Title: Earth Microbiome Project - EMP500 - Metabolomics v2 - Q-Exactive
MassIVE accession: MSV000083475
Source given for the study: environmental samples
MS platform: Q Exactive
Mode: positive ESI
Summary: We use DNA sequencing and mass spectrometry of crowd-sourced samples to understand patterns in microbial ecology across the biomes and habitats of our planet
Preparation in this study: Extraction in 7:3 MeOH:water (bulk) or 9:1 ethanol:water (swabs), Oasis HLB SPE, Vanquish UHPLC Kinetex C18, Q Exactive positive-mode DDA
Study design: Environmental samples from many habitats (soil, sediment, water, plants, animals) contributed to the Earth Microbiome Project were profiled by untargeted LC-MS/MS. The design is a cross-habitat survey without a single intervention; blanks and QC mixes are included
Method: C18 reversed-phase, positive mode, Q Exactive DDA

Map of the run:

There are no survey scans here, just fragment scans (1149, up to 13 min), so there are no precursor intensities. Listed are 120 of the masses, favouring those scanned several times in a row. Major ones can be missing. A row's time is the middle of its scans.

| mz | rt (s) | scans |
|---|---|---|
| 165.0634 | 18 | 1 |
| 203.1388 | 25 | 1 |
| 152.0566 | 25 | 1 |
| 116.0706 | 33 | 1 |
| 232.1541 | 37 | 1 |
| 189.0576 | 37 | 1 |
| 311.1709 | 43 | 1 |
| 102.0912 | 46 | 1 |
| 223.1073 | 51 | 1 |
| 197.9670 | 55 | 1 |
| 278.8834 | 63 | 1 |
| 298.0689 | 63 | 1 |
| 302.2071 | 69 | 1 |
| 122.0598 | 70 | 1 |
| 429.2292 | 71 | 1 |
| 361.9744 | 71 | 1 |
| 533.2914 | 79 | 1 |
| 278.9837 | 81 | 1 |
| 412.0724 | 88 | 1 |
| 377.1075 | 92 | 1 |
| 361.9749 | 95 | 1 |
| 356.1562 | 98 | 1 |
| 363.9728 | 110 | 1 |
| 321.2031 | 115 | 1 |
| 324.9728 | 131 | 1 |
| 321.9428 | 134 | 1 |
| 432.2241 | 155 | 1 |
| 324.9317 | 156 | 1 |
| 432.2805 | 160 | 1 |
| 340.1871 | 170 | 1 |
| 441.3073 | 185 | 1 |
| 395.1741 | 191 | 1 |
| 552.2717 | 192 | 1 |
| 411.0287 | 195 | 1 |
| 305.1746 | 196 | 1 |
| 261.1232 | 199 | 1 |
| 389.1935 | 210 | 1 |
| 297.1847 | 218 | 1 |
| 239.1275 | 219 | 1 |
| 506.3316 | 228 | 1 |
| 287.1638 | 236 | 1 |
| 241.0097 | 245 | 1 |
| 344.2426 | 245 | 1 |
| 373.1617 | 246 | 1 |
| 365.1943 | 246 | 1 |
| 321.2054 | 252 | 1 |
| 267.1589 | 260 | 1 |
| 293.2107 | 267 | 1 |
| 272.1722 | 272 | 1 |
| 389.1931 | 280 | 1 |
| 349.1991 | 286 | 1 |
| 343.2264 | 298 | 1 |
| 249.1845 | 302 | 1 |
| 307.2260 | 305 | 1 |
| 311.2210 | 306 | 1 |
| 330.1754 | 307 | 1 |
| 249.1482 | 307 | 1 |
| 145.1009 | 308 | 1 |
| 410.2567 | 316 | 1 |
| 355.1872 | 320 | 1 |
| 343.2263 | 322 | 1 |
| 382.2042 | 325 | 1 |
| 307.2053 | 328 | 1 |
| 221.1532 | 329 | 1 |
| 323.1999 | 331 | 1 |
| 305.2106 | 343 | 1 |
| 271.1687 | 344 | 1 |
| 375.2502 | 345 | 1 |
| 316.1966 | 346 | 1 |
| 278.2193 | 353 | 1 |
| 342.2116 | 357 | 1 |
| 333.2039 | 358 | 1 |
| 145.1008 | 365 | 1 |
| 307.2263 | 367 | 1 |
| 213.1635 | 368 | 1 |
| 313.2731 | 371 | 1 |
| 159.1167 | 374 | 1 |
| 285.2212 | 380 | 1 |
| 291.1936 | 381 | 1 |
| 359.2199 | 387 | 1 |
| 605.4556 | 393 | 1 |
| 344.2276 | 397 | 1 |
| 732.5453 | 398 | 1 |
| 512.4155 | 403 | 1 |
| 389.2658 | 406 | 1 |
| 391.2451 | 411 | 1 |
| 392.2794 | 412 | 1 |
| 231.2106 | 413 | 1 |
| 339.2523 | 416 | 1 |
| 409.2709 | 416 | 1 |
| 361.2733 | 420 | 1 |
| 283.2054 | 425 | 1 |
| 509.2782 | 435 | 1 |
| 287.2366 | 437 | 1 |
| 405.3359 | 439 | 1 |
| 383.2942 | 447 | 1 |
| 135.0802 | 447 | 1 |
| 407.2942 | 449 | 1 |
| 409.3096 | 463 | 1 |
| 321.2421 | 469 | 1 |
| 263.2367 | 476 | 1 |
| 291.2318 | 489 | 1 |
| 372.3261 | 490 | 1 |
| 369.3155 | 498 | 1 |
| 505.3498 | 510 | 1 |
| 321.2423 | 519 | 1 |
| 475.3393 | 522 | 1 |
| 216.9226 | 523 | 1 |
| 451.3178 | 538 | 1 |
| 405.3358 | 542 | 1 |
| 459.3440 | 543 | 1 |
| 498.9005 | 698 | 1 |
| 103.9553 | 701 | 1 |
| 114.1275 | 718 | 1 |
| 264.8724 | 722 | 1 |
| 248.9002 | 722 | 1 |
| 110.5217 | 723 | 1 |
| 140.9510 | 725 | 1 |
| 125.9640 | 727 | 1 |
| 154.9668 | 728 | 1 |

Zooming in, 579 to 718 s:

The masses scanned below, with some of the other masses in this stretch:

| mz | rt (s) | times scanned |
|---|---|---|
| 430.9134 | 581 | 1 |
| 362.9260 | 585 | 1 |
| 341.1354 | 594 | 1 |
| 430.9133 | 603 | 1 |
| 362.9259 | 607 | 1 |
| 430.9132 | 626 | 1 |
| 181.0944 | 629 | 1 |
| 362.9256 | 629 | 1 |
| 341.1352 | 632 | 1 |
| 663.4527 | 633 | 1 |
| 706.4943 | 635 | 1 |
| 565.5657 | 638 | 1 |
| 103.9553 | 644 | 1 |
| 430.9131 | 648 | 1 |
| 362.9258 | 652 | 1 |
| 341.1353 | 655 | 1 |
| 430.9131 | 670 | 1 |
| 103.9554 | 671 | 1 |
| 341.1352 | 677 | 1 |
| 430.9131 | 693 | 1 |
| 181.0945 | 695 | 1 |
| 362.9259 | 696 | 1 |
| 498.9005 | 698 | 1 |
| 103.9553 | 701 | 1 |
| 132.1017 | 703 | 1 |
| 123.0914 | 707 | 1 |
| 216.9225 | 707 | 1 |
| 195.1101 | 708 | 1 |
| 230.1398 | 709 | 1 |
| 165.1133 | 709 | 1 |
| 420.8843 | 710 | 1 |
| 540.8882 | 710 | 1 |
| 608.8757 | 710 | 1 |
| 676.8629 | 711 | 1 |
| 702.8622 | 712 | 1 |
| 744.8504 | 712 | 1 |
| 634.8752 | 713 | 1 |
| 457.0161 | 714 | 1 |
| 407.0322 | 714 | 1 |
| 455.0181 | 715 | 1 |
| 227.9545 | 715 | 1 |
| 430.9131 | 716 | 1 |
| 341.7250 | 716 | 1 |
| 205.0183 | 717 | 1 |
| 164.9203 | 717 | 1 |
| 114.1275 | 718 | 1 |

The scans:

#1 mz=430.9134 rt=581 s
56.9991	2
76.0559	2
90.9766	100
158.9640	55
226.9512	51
Reads as salt cluster ion.

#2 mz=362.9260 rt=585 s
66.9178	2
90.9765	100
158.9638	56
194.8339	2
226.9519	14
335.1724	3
Reads as salt cluster ion.

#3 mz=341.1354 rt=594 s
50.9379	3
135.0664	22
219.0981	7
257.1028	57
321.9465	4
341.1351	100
Likely formula C16H16N6O3 ([M+H]+, ion C16H17N6O3+).
Peaks:
  135.0664 = C6H7N4+
  219.0981 = C9H11N6O+ loss of C7H6O2
  257.1028 = C13H13N4O2+ loss of C3H4N2O
  341.1351 = C16H17N6O3+ (precursor)
Ranked candidates for C16H16N6O3 [M+H]+:
  clathridimine, CN1C(=N)NC(=Nc2nc(Cc3ccc4c(c3)OCO4)cn2C)C1=O (13%)
  Cc1noc(CNc2ncc(Cc3ccc4c(c3)OCO4)c(N)n2)n1 (in silico) (5%)
  none of these (82%)

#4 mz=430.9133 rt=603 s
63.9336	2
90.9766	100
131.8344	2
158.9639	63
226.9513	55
Reads as salt cluster ion.

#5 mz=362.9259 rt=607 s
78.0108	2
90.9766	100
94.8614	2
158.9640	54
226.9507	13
Reads as salt cluster ion.

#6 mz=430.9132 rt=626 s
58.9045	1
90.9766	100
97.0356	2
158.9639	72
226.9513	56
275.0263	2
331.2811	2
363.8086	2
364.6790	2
Reads as salt cluster ion.

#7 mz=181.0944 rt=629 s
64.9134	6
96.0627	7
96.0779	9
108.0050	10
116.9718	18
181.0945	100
Ion formula C7H14N2NaO2+; adduct and structure open. This scan alone may not settle the call.

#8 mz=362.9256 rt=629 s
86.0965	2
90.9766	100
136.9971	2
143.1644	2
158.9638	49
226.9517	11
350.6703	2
Reads as salt cluster ion.

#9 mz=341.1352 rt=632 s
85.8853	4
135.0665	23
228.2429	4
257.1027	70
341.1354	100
Best ion formula, uncertain: C16H17N6O3+. This scan alone may not settle the call.
Peaks:
  135.0665 = C6H7N4+
  257.1027 = C13H13N4O2+ loss of C3H4N2O
  341.1354 = C16H17N6O3+ (precursor)
Ranked candidates for C16H16N6O3 [M+H]+:
  clathridimine, CN1C(=N)NC(=Nc2nc(Cc3ccc4c(c3)OCO4)cn2C)C1=O (16%)
  Cc1noc(CNc2ncc(Cc3ccc4c(c3)OCO4)c(N)n2)n1 (in silico) (3%)
  none of these (81%)

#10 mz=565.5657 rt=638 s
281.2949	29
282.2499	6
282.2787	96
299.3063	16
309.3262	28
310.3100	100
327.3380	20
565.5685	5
Likely N-[2-(hexadecanoylamino)ethyl]octadecanamide, CCCCCCCCCCCCCCCCCC(=O)NCCNC(=O)CCCCCCCCCCCCCCC or a close isomer (C36H72N2O2, [M+H]+). Likely class: Fatty Acyls.
Peaks:
  281.2949 = C18H37N2+
  282.2787 = C18H36NO+
  309.3262 = C20H41N2+
  310.3100 = C20H40NO+
  565.5685 = C36H73N2O2+ (precursor)

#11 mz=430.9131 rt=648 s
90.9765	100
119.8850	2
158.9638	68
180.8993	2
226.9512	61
Reads as salt cluster ion.

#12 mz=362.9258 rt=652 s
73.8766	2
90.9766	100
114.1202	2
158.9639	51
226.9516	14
Reads as salt cluster ion.

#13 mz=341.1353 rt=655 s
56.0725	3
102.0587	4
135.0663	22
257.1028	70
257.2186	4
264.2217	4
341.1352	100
Best ion formula, uncertain: C16H17N6O3+. This scan alone may not settle the call.
Peaks:
  135.0663 = C6H7N4+
  257.1028 = C13H13N4O2+ loss of C3H4N2O
  341.1352 = C16H17N6O3+ (precursor)
Ranked candidates for C16H16N6O3 [M+H]+:
  clathridimine, CN1C(=N)NC(=Nc2nc(Cc3ccc4c(c3)OCO4)cn2C)C1=O (16%)
  Cc1noc(CNc2ncc(Cc3ccc4c(c3)OCO4)c(N)n2)n1 (in silico) (3%)
  none of these (81%)

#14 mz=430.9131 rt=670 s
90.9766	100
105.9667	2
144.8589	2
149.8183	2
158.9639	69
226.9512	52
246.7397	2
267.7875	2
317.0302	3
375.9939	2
Reads as salt cluster ion.

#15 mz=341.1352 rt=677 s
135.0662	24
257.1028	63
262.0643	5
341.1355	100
Likely formula C16H16N6O3 ([M+H]+, ion C16H17N6O3+).
Peaks:
  135.0662 = C6H7N4+
  257.1028 = C13H13N4O2+ loss of C3H4N2O
  341.1355 = C16H17N6O3+ (precursor)
Ranked candidates for C16H16N6O3 [M+H]+:
  clathridimine, CN1C(=N)NC(=Nc2nc(Cc3ccc4c(c3)OCO4)cn2C)C1=O (13%)
  Cc1noc(CNc2ncc(Cc3ccc4c(c3)OCO4)c(N)n2)n1 (in silico) (5%)
  none of these (82%)

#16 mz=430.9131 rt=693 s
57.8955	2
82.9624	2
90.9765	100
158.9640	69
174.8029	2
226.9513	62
Reads as salt cluster ion.

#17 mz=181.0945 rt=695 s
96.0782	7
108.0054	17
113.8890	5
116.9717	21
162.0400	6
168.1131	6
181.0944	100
Ion formula C7H14N2NaO2+; adduct and structure open. This scan alone may not settle the call.

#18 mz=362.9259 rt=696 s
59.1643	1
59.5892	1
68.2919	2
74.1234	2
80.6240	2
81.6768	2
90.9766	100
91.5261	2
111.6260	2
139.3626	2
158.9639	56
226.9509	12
Reads as salt cluster ion.

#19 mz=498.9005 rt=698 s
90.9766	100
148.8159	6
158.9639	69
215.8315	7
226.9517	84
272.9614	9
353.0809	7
Reads as salt cluster ion.

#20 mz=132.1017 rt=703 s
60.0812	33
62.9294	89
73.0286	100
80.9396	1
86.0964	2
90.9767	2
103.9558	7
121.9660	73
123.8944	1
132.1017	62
Likely formula C6H14NO2 ([M]+, ion C6H14NO2+).

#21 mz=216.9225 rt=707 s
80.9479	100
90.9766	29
Reads as salt cluster ion (C2H2O4ClNa4+).

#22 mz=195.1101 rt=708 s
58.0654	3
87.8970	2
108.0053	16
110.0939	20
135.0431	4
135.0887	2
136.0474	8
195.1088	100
Best ion formula, uncertain: C8H16N2NaO2+.
Peaks:
  58.0654 = C3H8N+ loss of C5H8NNaO2
  108.0053 = C3H3NNaO2+ loss of C5H13N
  110.0939 = C5H13NNa+ loss of C3H3NO2
  135.0887 = C6H12N2Na+ loss of C2H4O2
  195.1088 = C8H16N2NaO2+ (precursor)

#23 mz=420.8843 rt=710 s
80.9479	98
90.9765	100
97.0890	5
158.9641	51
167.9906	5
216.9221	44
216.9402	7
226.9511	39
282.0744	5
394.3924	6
Reads as inorganic or metal-containing ion.

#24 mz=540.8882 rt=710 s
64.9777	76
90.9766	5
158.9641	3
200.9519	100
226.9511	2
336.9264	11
Reads as inorganic or metal-containing ion.

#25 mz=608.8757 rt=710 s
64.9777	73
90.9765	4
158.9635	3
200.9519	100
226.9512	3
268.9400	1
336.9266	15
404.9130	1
Reads as inorganic or metal-containing ion.

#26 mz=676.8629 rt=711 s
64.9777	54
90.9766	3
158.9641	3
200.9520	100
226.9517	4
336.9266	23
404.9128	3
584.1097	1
Reads as inorganic or metal-containing ion.

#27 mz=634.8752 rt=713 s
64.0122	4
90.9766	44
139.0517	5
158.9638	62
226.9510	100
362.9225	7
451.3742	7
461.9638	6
Reads as salt cluster ion.

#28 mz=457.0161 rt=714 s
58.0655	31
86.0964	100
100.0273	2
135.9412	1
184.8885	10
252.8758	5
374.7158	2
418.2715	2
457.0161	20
Fragments with one fitting formula: 86.0964 C5H12N+, 58.0655 C3H8N+. Candidate ion formulas, none certain: C11H15N4O12P2+, score 0.22. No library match.

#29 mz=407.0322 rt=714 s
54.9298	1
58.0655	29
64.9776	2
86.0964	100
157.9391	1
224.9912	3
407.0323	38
Best ion formula, uncertain: C15H25Br2N2O+.
Peaks:
  58.0655 = C3H8N+
  86.0964 = C5H12N+
  407.0323 = C15H25Br2N2O+ (precursor)
Ranked candidates for C15H24Br2N2O [M+H]+:
  Aplysamine-1, CN(C)CCCOc1c(Br)cc(CCN(C)C)cc1Br (22%)
  CNCCCc1cc(Br)c(OCCCN(C)C)c(Br)c1 (in silico) (4%)
  none of these (74%)

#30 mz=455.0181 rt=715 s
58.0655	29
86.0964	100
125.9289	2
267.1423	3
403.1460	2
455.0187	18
Fragments with one fitting formula: 86.0964 C5H12N+, 58.0655 C3H8N+. No formula scored well. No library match.

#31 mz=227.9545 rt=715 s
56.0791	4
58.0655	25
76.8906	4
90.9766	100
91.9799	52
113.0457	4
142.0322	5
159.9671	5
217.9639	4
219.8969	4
Reads as inorganic or metal-containing ion.

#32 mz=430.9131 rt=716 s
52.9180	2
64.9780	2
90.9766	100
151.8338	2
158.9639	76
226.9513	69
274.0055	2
Reads as salt cluster ion.

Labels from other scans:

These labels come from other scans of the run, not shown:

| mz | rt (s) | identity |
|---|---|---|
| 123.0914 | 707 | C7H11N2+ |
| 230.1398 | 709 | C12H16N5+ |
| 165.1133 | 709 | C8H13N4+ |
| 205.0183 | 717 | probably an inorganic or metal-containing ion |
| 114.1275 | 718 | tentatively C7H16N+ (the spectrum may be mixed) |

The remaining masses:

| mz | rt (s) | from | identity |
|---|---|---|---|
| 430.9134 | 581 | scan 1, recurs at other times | probably a salt cluster ion (perhaps background, or a peak's tail) |
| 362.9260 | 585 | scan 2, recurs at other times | probably a salt cluster ion (perhaps background, or a peak's tail) |
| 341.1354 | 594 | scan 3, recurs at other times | probably C16H16N6O3 [M+H]+ (perhaps background, or a peak's tail) |
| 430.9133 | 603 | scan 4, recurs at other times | probably a salt cluster ion (perhaps background, or a peak's tail) |
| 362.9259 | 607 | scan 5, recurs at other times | probably a salt cluster ion (perhaps background, or a peak's tail) |
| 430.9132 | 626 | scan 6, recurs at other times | probably a salt cluster ion (perhaps background, or a peak's tail) |
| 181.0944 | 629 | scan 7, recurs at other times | probably C7H14N2NaO2+ (perhaps background, or a peak's tail) |
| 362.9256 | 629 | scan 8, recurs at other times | probably a salt cluster ion (perhaps background, or a peak's tail) |
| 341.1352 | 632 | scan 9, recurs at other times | tentatively C16H17N6O3+ (perhaps background, or a peak's tail) |
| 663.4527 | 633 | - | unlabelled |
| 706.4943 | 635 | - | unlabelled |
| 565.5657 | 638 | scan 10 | likely N-[2-(hexadecanoylamino)ethyl]octadecanamide or an isomer, C36H72N2O2 [M+H]+, usually a lab contaminant |
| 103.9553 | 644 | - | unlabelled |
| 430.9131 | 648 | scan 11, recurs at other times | probably a salt cluster ion (perhaps background, or a peak's tail) |
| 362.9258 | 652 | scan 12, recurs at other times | probably a salt cluster ion (perhaps background, or a peak's tail) |
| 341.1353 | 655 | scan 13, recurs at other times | tentatively C16H17N6O3+ (perhaps background, or a peak's tail) |
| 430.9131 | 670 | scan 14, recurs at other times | probably a salt cluster ion (perhaps background, or a peak's tail) |
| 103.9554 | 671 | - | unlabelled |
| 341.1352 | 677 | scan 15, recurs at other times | probably C16H16N6O3 [M+H]+ (perhaps background, or a peak's tail) |
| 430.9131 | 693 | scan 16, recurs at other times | probably a salt cluster ion (perhaps background, or a peak's tail) |
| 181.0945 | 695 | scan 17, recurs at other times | probably C7H14N2NaO2+ (perhaps background, or a peak's tail) |
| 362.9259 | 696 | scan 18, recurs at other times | probably a salt cluster ion (perhaps background, or a peak's tail) |
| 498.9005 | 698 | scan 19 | probably a salt cluster ion |
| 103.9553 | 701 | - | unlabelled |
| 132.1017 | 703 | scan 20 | probably C6H14NO2 [M]+ |
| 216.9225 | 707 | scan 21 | probably a salt cluster ion |
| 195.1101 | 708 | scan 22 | tentatively C8H16N2NaO2+ |
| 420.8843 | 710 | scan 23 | probably an inorganic or metal-containing ion |
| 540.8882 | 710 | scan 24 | probably an inorganic or metal-containing ion |
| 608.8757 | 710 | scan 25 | probably an inorganic or metal-containing ion |
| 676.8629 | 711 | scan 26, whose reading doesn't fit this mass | unlabelled |
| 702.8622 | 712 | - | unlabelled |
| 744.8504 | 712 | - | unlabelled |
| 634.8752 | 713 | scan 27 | probably a salt cluster ion |
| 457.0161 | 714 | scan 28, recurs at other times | unlabelled (perhaps background, or a peak's tail) |
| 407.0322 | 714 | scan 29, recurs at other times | tentatively C15H25Br2N2O+ (perhaps background, or a peak's tail) |
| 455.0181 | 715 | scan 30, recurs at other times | unlabelled (perhaps background, or a peak's tail) |
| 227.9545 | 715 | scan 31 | probably an inorganic or metal-containing ion |
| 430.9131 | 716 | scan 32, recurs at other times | probably a salt cluster ion (perhaps background, or a peak's tail) |
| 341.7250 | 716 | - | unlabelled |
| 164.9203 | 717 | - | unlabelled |